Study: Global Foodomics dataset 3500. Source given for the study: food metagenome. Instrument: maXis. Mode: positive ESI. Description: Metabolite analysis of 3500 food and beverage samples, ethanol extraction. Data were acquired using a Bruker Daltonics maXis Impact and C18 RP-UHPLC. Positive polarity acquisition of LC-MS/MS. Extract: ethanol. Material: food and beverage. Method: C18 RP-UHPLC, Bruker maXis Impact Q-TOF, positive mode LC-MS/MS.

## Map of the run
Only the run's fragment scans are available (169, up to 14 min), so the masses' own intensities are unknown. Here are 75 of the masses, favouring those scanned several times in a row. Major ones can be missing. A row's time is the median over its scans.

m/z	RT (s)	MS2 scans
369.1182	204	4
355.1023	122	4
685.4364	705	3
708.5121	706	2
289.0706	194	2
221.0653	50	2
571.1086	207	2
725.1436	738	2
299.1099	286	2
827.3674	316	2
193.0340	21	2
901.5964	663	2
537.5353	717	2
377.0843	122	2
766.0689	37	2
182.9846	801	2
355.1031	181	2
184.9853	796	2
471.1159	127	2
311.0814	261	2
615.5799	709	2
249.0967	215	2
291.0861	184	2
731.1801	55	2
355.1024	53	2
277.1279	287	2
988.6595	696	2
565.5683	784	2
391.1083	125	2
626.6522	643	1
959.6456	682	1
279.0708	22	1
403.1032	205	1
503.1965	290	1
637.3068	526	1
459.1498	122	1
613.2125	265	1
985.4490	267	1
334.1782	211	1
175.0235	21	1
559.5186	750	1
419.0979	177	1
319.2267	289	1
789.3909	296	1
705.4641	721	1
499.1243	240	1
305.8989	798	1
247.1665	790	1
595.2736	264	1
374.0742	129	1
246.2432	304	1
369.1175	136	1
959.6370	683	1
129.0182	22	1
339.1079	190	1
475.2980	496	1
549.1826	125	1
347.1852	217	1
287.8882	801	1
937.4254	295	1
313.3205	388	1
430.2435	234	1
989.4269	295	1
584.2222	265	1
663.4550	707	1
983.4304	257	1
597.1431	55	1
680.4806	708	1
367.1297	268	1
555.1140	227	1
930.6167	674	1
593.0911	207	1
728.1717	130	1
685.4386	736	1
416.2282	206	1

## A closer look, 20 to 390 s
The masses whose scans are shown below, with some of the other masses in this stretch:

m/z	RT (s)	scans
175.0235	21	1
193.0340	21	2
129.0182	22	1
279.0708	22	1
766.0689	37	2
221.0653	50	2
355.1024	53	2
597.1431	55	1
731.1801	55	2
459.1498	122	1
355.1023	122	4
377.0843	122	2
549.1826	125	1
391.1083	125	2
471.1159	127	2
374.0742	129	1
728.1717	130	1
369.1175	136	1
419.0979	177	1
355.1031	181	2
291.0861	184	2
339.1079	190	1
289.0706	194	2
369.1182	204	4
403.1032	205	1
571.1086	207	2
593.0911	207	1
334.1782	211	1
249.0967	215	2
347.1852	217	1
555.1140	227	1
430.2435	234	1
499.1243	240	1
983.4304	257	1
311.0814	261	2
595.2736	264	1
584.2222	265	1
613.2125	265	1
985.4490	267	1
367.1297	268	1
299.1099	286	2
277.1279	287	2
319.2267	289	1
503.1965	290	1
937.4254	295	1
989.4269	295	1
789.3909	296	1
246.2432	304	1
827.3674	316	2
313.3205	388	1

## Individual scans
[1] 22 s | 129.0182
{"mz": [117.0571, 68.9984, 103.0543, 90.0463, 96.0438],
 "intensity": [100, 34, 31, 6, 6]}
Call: Tentative composition C5H5O4+. A better scan would help confirm this. Some main peaks are unassigned, so the spectrum may be mixed.

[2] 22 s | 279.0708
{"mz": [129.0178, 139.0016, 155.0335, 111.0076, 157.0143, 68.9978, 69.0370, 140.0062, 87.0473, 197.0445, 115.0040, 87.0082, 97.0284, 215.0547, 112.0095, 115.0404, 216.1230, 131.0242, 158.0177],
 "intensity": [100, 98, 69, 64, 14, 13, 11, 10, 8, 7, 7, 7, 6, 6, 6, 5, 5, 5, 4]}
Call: Likely formula C10H14O9 ([M+H]+, ion C10H15O9+). (p = 0.70). Class: Carboxylic acids and derivatives.
Annotated peaks: m/z 215.0547 C9H11O6+ loss of CH2O2 + H2O | m/z 197.0445 C9H9O5+ | m/z 155.0335 C7H7O4+ loss of C3H8O5 | m/z 129.0178 C5H5O4+ loss of C5H10O5 | m/z 111.0076 C5H3O3+ loss of C5H12O6 | m/z 97.0284 C5H5O2+ loss of C5H10O7 | m/z 87.0082 C3H3O3+ loss of C7H12O6 | m/z 68.9978 C3HO2+

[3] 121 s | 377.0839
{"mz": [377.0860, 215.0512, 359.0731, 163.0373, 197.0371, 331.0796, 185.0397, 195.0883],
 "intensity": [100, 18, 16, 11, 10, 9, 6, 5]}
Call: The ion is C16H18NaO9+. A better scan would help confirm this. (p = 0.97).
Annotated peaks: m/z 377.0860 precursor | m/z 359.0731 C16H16NaO8+ loss of H2O | m/z 331.0796 C15H16NaO7+ loss of CH2O2 | m/z 163.0373 C7H8NaO3+

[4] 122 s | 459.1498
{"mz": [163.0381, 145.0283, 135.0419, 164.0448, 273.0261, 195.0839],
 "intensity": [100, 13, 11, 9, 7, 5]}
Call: Tentative composition C20H27O12+. (p = 0.76).
Annotated peaks: m/z 163.0381 C9H7O3+ | m/z 145.0283 C9H5O2+
Structure candidates for C20H26O12 [M+H]+, most likely first: 0.13 CC(=O)OCC(COC(=O)C=Cc1ccc(O)c(O)c1)OC1OC(CO)C(O)C(O)C1O | 0.07 CC(=O)Oc1ccc(C=CC(=O)OCC(O)COC2OC(CO)C(O)C(O)C2O)cc1O | 0.04 CC(=O)Oc1cc(C=CC(=O)OCC(O)COC2OC(CO)C(O)C(O)C2O)ccc1O | 0.03 COC(=O)CC(CO)OC1OC(COC(=O)C=Cc2ccc(O)c(O)c2)C(O)C(O)C1O | 0.73 none of these

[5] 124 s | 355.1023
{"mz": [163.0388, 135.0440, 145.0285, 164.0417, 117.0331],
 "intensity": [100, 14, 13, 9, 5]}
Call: [M+H]+ of Chlorogenic Acid (C16H18O9); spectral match. O=C(C=Cc1ccc(O)c(O)c1)OC1CC(O)(C(=O)O)CC(O)C1O The spectrum does not separate it from Cryptochlorogenic acid (O=C(C=Cc1ccc(O)c(O)c1)OC1C(O)CC(O)(C(=O)O)CC1O). (Organic oxygen compounds > Organooxygen compounds).
Annotated peaks: m/z 163.0388 C9H7O3+ loss of C7H12O6 | m/z 145.0285 C9H5O2+ | m/z 135.0440 C8H7O2+ | m/z 117.0331 C8H5O+

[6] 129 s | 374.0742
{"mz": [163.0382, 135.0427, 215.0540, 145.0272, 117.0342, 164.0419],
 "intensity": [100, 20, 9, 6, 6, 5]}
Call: Unassigned.

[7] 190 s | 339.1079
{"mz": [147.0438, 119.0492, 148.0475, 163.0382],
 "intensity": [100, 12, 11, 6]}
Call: [M+H]+ of C16H18O8; a weak lead is 4-P-Coumaroylquinic acid, O=C(C=Cc1ccc(O)cc1)OC1C(O)CC(O)(C(=O)O)CC1O or something close to it. (p = 0.58).
Annotated peaks: m/z 163.0382 C9H7O3+ loss of C7H12O5 | m/z 147.0438 C9H7O2+ loss of C7H12O6 | m/z 119.0492 C8H7O+

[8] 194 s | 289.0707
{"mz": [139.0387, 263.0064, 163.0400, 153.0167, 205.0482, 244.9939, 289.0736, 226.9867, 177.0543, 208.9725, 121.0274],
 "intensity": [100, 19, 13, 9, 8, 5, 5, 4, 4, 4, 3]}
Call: Tentatively Dihydrokaempferol, O=C1c2c(O)cc(O)cc2OC(c2ccc(O)cc2)C1O (C15H12O6, [M+H]+). (p = 0.70). Class: Flavonoids. A better scan would help confirm this.
Annotated peaks: m/z 289.0736 precursor | m/z 139.0387 C7H7O3+ loss of C8H6O3
Structure candidates for C15H12O6 [M+H]+, most likely first: 0.70 Dihydrokaempferol, O=C1c2c(O)cc(O)cc2OC(c2ccc(O)cc2)C1O | 0.30 none of these

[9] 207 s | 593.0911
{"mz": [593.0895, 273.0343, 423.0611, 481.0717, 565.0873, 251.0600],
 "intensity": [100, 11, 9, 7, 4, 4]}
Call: The ion is C27H22NaO14+. This ion alone may not settle the call.

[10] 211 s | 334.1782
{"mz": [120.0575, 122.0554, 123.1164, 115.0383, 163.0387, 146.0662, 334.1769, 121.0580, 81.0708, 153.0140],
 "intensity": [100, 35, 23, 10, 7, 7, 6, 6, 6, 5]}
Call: Likely formula C16H28ClNO4 ([M+H]+, ion C16H29ClNO4+). (p = 0.74).
Annotated peaks: m/z 334.1769 precursor | m/z 123.1164 C9H15+ | m/z 120.0575 C5H11ClN+ | m/z 115.0383 C5H7O3+ | m/z 81.0708 C6H9+
Structure candidates for C16H28ClNO4 [M+H]+, most likely first: 0.14 CC1(C)CC(OC(=O)CCCC(=O)O)CC(C)(C)N1CCCl (in silico) | 0.86 none of these

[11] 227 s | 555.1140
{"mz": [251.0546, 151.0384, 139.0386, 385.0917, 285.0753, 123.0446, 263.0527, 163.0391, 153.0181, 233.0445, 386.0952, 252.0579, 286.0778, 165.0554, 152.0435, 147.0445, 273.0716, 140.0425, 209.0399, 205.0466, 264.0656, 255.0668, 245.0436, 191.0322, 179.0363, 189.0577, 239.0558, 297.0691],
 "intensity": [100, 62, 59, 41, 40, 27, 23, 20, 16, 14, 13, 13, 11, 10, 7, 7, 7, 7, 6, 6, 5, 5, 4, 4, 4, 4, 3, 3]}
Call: Low-mass fragments fit 139.0386 C7H7O3+, 123.0446 C7H7O2+.

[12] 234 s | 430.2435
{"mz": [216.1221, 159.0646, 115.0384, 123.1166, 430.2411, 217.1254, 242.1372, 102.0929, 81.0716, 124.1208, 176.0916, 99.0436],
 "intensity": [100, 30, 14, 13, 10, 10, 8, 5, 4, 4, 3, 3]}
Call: Likely COC(=O)CCC(=O)OCCN1C(C)(C)CC(OC(=O)CCC(=O)OC)CC1(C)C (C21H35NO8, [M+H]+). (p = 0.78).
Annotated peaks: m/z 430.2411 precursor | m/z 216.1221 C10H18NO4+ | m/z 159.0646 C7H11O4+ (*CCOC(=O)CCC(=O)OC) | m/z 123.1166 C9H15+ | m/z 115.0384 C5H7O3+ (*C(=O)CCC(=O)OC)
Structure candidates for C21H35NO8 [M+H]+, most likely first: 0.78 COC(=O)CCC(=O)OCCN1C(C)(C)CC(OC(=O)CCC(=O)OC)CC1(C)C | 0.22 none of these

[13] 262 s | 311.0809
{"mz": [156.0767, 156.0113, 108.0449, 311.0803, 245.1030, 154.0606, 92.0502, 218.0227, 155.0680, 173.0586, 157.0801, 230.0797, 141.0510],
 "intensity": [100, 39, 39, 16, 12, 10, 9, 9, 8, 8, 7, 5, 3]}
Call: Likely Sulfadimethoxine, COc1cc(NS(=O)(=O)c2ccc(N)cc2)nc(OC)n1 (C12H14N4O4S, [M+H]+). (p = 0.79). Class: Benzene and substituted derivatives.
Annotated peaks: m/z 311.0803 precursor | m/z 245.1030 C12H13N4O2+ loss of H2O2S | m/z 218.0227 C6H8N3O4S+ (*S(=O)(=O)Nc1cc(OC)nc(OC)n1) | m/z 156.0767 C6H10N3O2+ (*Nc1cc(OC)nc(OC)n1) | m/z 156.0113 C6H6NO2S+ (*S(=O)(=O)c1ccc(N)cc1) | m/z 154.0606 C6H8N3O2+ (*Nc1cc(OC)nc(OC)n1) | m/z 108.0449 C6H6NO+ | m/z 92.0502 C6H6N+ (*c1ccc(N)cc1)
Structure candidates for C12H14N4O4S [M+H]+, most likely first: 0.79 Sulfadimethoxine, COc1cc(NS(=O)(=O)c2ccc(N)cc2)nc(OC)n1 | 0.09 sulphamoprine, COc1cc(OC)nc(NS(=O)(=O)c2ccc(N)cc2)n1 | 0.05 Sulfadoxine, COc1ncnc(NS(=O)(=O)c2ccc(N)cc2)c1OC | 0.07 none of these

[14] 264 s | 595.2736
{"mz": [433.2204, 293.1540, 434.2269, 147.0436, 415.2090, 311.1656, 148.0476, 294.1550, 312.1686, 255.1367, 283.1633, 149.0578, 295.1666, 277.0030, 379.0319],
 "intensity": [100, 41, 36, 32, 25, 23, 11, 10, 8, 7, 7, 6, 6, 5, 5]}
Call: Neutral losses: C6H10O5 to 433.2204, C6H12O6 to 415.2090.

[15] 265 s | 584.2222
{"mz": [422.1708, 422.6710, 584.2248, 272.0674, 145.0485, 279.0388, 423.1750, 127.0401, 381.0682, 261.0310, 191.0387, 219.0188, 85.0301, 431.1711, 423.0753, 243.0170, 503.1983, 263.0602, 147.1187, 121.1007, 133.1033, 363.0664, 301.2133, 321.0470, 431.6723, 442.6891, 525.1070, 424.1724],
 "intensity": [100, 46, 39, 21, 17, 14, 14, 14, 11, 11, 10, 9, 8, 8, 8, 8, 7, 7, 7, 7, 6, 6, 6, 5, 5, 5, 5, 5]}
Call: Neutral losses: C6H10O5 to 422.1708. Low-mass fragments fit 121.1007 C9H13+.

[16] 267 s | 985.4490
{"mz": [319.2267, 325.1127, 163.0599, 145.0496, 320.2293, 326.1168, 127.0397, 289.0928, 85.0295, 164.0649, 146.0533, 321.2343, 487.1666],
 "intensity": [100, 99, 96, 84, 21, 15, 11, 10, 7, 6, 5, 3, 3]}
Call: [M+H]+ of C44H72O24; a weak lead is CC1(C(=O)OC2OC(CO)C(O)C(O)C2O)CCCC2(C)C3CCC4(OC5OC(CO)C(O)C(OC6OC(CO)C(O)C(O)C6O)C5OC5OC(CO)C(O)C(O)C5O)CC3(CCC12)CC4(C)O or something close to it. (p = 0.53). Class: Prenol lipids.
Annotated peaks: m/z 325.1127 C12H21O10+ | m/z 319.2267 C20H31O3+ | m/z 289.0928 C12H17O8+ | m/z 163.0599 C6H11O5+ | m/z 145.0496 C6H9O4+ | m/z 127.0397 C6H7O3+

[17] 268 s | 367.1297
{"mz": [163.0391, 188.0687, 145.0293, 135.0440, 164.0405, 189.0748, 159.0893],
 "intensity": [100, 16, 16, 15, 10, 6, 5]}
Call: Likely N-Caffeoyltryptophan, O=C(C=Cc1ccc(O)c(O)c1)NC(Cc1c[nH]c2ccccc12)C(=O)O (C20H18N2O5, [M+H]+). (p = 0.78). Class: Carboxylic acids and derivatives.
Annotated peaks: m/z 163.0391 C9H7O3+ caffeoyl acylium | m/z 135.0440 C8H7O2+ (*C=Cc1ccc(O)c(O)c1)
Structure candidates for C20H18N2O5 [M+H]+, most likely first: 0.78 N-Caffeoyltryptophan, O=C(C=Cc1ccc(O)c(O)c1)NC(Cc1c[nH]c2ccccc12)C(=O)O | 0.03 NC(Cc1c[nH]c2ccccc12)C(=O)OC(=O)C=Cc1ccc(O)c(O)c1 | 0.19 none of these

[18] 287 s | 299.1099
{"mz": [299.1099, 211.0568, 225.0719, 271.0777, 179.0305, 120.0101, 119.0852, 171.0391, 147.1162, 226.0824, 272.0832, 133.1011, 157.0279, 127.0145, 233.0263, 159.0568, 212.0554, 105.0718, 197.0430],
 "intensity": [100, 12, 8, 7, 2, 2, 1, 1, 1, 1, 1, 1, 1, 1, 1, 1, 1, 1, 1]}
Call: Likely Triethyl citrate, CCOC(=O)CC(O)(CC(=O)OCC)C(=O)OCC (C12H20O7, [M+Na]+). (p = 0.88). Class: Carboxylic acids and derivatives.
Annotated peaks: m/z 299.1099 precursor | m/z 271.0777 C10H16NaO7+ loss of C2H4 | m/z 211.0568 C8H12NaO5+ loss of C4H8O2 | m/z 179.0305 C7H8NaO4+ loss of C5H12O3 | m/z 147.1162 C11H15+ | m/z 133.1011 C10H13+ | m/z 119.0852 C9H11+
Structure candidates for C12H20O7 [M+Na]+, most likely first: 0.88 Triethyl citrate, CCOC(=O)CC(O)(CC(=O)OCC)C(=O)OCC | 0.12 none of these

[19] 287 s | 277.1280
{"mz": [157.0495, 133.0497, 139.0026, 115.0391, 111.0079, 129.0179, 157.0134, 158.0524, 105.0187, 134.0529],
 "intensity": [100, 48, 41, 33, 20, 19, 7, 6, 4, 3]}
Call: Appears at about the same time as scan 18, and the two masses fit one molecule, C12H20O7, as [M+Na]+ there and [M+H]+ here. Triethyl citrate, C12H20O7, [M+H]+, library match (level 2). SMILES CCOC(=O)CC(O)(CC(=O)OCC)C(=O)OCC.
Annotated peaks: m/z 157.0495 C7H9O4+ loss of C5H12O3 | m/z 133.0497 C5H9O4+ loss of C7H12O3 | m/z 129.0179 C5H5O4+ loss of C7H16O3 | m/z 115.0391 C5H7O3+ loss of C7H14O4 | m/z 111.0079 C5H3O3+ | m/z 105.0187 C3H5O4+ loss of C9H16O3

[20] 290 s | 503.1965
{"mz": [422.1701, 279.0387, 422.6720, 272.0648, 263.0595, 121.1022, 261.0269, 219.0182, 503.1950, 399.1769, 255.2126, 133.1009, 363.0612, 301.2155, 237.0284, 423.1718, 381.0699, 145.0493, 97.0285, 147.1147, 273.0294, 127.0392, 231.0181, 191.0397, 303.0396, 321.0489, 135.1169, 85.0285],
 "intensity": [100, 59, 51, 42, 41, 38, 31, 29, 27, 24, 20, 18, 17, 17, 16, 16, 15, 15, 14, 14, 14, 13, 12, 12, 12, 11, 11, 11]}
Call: Low-mass fragments fit 135.1169 C10H15+, 133.1009 C10H13+, 127.0392 C6H7O3+, 97.0285 C5H5O2+, 85.0285 C4H5O2+.

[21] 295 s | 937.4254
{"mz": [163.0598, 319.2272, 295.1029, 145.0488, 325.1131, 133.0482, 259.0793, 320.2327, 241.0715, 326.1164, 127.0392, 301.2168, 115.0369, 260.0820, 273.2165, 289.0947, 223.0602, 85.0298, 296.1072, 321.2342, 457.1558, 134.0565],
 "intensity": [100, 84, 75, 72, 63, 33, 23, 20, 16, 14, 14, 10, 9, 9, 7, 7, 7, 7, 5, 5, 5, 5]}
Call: Likely formula C43H68O22 ([M+H]+, ion C43H69O22+). (p = 0.98). Class: Prenol lipids.
Annotated peaks: m/z 457.1558 C17H29O14+ | m/z 325.1131 C12H21O10+ | m/z 319.2272 C20H31O3+ | m/z 301.2168 C20H29O2+ | m/z 295.1029 C11H19O9+ | m/z 241.0715 C11H13O6+ | m/z 223.0602 C11H11O5+ | m/z 163.0598 C6H11O5+ | m/z 145.0488 C6H9O4+ | m/z 127.0392 C6H7O3+
Structure candidates for C43H68O22 [M+H]+, most likely first: 0.09 C=C1CC23CCC4C(C)(C(=O)OC5OC(CO)C(O)C(O)C5O)CCCC4(C)C2CC(OC2OC(CO)C(O)C(OC4OC(CO)C(O)C(O)C4O)C2OC2OCC(O)C(O)C2O)C1C3 | 0.08 C=C1CC23CCC4C(C)(C(=O)OC5OC(CO)C(O)C(O)C5O)CCCC4(C)C2CCC1(OC1OC(CO)C(O)C(OC2OC(CO)C(O)C(O)C2O)C1OC1OCC(O)C(O)C1O)C3 | 0.05 C=C1CC23CCC4C(C)(C(=O)OC5OC(CO)C(O)C(O)C5O)CCCC4(C)C2CCC1(OC1OC(CO)C(O)C(OC2OCC(O)C(O)C2O)C1OC1OC(CO)C(O)C(O)C1O)C3 | 0.04 C=C1CC23CCC4C(C)(C(=O)OC5OC(COC6OCC(O)C(O)C6O)C(O)C(O)C5O)CCCC4(C)C2CCC1(OC1OC(CO)C(O)C(O)C1OC1OC(CO)C(O)C(O)C1O)C3 | 0.03 C=C1CC23CCC4C(C)(C(=O)OC5OC(CO)C(O)C(OC6OC(CO)C(O)C(O)C6O)C5OC5OCC(O)C(O)C5O)CCCC4(C)C2CCC1(OC1OC(CO)C(O)C(O)C1O)C3 | 0.71 none of these

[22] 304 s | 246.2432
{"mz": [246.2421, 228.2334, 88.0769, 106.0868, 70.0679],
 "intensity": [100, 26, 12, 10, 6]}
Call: Tentative composition C14H32NO2+. A better scan would help confirm this.

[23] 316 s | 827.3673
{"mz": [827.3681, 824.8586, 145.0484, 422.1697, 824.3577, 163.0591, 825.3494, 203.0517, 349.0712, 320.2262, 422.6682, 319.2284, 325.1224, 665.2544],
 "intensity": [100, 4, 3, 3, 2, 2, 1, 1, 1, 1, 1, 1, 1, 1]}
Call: Tentative composition C38H60NaO18+. A better scan would help confirm this.

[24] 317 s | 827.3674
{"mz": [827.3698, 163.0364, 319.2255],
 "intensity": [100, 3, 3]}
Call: Likely formula C38H60O18 ([M+Na]+, ion C38H60NaO18+). (p = 0.70). Class: Prenol lipids. A better scan would help confirm this.
Annotated peaks: m/z 827.3698 precursor | m/z 319.2255 C20H31O3+ | m/z 163.0364 C7H8NaO3+
Structure candidates for C38H60O18 [M+Na]+, most likely first: 0.22 Rebaudioside B, C=C1CC23CCC4C(C)(C(=O)O)CCCC4(C)C2CCC1(OC1OC(CO)C(O)C(OC2OC(CO)C(O)C(O)C2O)C1OC1OC(CO)C(O)C(O)C1O)C3 | 0.04 C=C1CC23CCC4C(C)(C(=O)O)CCCC4(C)C2CCC1(OC1OC(CO)C(OC2OC(CO)C(O)C(O)C2O)C(O)C1OC1OC(CO)C(O)C(O)C1O)C3 | 0.03 C=C1CC23CCC4C(C)(C(=O)O)CCCC4(C)C2CCC1(OC1OC(CO)C(O)C(O)C1OC1OC(CO)C(O)C(OC2OC(CO)C(O)C(O)C2O)C1O)C3 | 0.71 none of these

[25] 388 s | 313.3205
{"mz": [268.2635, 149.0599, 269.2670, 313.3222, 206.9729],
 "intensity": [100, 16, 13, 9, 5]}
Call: [M+H]+ of C19H40N2O; probably N-[3-(dimethylamino)propyl]tetradecanamide, CCCCCCCCCCCCCC(=O)NCCCN(C)C or a near isomer. (p = 0.80). Class: Fatty Acyls.
Annotated peaks: m/z 313.3222 precursor | m/z 268.2635 C17H34NO+ loss of C2H7N

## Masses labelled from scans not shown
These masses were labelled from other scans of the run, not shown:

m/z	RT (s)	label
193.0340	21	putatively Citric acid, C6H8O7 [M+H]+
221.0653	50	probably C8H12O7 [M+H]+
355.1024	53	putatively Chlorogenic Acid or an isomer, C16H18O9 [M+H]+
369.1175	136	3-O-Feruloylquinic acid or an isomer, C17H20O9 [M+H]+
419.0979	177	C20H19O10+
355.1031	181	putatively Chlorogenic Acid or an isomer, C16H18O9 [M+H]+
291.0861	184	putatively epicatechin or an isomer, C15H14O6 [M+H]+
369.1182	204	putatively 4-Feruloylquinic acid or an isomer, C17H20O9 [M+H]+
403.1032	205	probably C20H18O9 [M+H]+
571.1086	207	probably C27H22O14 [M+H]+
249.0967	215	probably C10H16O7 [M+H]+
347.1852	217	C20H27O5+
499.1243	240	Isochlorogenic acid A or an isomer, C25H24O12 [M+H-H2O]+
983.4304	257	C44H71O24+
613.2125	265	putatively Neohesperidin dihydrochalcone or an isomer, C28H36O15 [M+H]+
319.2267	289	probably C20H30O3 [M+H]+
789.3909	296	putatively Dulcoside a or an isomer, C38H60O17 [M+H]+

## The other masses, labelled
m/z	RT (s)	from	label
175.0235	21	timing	probably [M+H-H2O]+ of the molecule that gives 193.0340 (putatively Citric acid)
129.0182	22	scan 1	tentatively C5H5O4+ (the spectrum may be mixed)
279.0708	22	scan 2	probably C10H14O9 [M+H]+
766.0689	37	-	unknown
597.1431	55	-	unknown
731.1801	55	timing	probably [2M+Na]+ of the molecule that gives 355.1024 (putatively Chlorogenic Acid or an isomer)
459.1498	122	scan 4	tentatively C20H27O12+
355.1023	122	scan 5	putatively Chlorogenic Acid or an isomer, C16H18O9 [M+H]+
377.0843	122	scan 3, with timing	probably [M+Na]+ of the molecule that gives 355.1023 (putatively Chlorogenic Acid or an isomer)
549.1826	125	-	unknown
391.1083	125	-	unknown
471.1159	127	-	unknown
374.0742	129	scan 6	unknown
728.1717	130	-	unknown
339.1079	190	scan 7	tentatively 4-P-Coumaroylquinic acid or an isomer, C16H18O8 [M+H]+
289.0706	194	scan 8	tentatively Dihydrokaempferol, C15H12O6 [M+H]+
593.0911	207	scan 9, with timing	probably [M+Na]+ of the molecule that gives 571.1086 (C27H22O14)
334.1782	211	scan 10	probably C16H28ClNO4 [M+H]+
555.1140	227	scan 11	unknown
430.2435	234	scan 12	likely COC(=O)CCC(=O)OCCN1C(C)(C)CC(OC(=O)CCC(=O)OC)CC1(C)C, C21H35NO8 [M+H]+, usually a lab contaminant
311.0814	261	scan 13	likely Sulfadimethoxine, C12H14N4O4S [M+H]+, often an added standard
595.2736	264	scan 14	unknown
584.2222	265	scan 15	unknown
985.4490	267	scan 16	tentatively CC1(C(=O)OC2OC(CO)C(O)C(O)C2O)CCCC2(C)C3CCC4(OC5OC(CO)C(O)C(OC6OC(CO)C(O)C(O)C6O)C5OC5OC(CO)C(O)C(O)C5O)CC3(CCC12)CC4(C)O or an isomer, C44H72O24 [M+H]+
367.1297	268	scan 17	likely N-Caffeoyltryptophan, C20H18N2O5 [M+H]+
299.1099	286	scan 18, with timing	probably [M+Na]+ of the molecule that gives 277.1279 (putatively Triethyl citrate), usually a lab contaminant
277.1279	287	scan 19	putatively Triethyl citrate, C12H20O7 [M+H]+, usually a lab contaminant
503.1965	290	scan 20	unknown
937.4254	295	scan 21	probably C43H68O22 [M+H]+
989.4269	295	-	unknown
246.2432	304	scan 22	tentatively C14H32NO2+
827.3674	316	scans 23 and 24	probably C38H60O18 [M+Na]+
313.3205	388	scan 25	likely N-[3-(dimethylamino)propyl]tetradecanamide or an isomer, C19H40N2O [M+H]+, usually a lab contaminant

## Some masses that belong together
- At 21 s, 2 masses probably come from one molecule, putatively Citric acid (C6H8O7): 193.0340 [M+H]+ and 175.0235 [M+H-H2O]+.
- At 53 s, 2 masses probably come from one molecule, putatively Chlorogenic Acid or an isomer (C16H18O9): 355.1024 [M+H]+ and 731.1801 [2M+Na]+.
- At 122 s, 2 masses probably come from one molecule, putatively Chlorogenic Acid or an isomer (C16H18O9): 355.1023 [M+H]+ and 377.0843 [M+Na]+.
- At 207 s, 2 masses probably come from one molecule, C27H22O14: 571.1086 [M+H]+ and 593.0911 [M+Na]+.
- At 287 s, 2 masses probably come from one molecule, putatively Triethyl citrate (C12H20O7), usually a lab contaminant: 277.1279 [M+H]+ and 299.1099 [M+Na]+.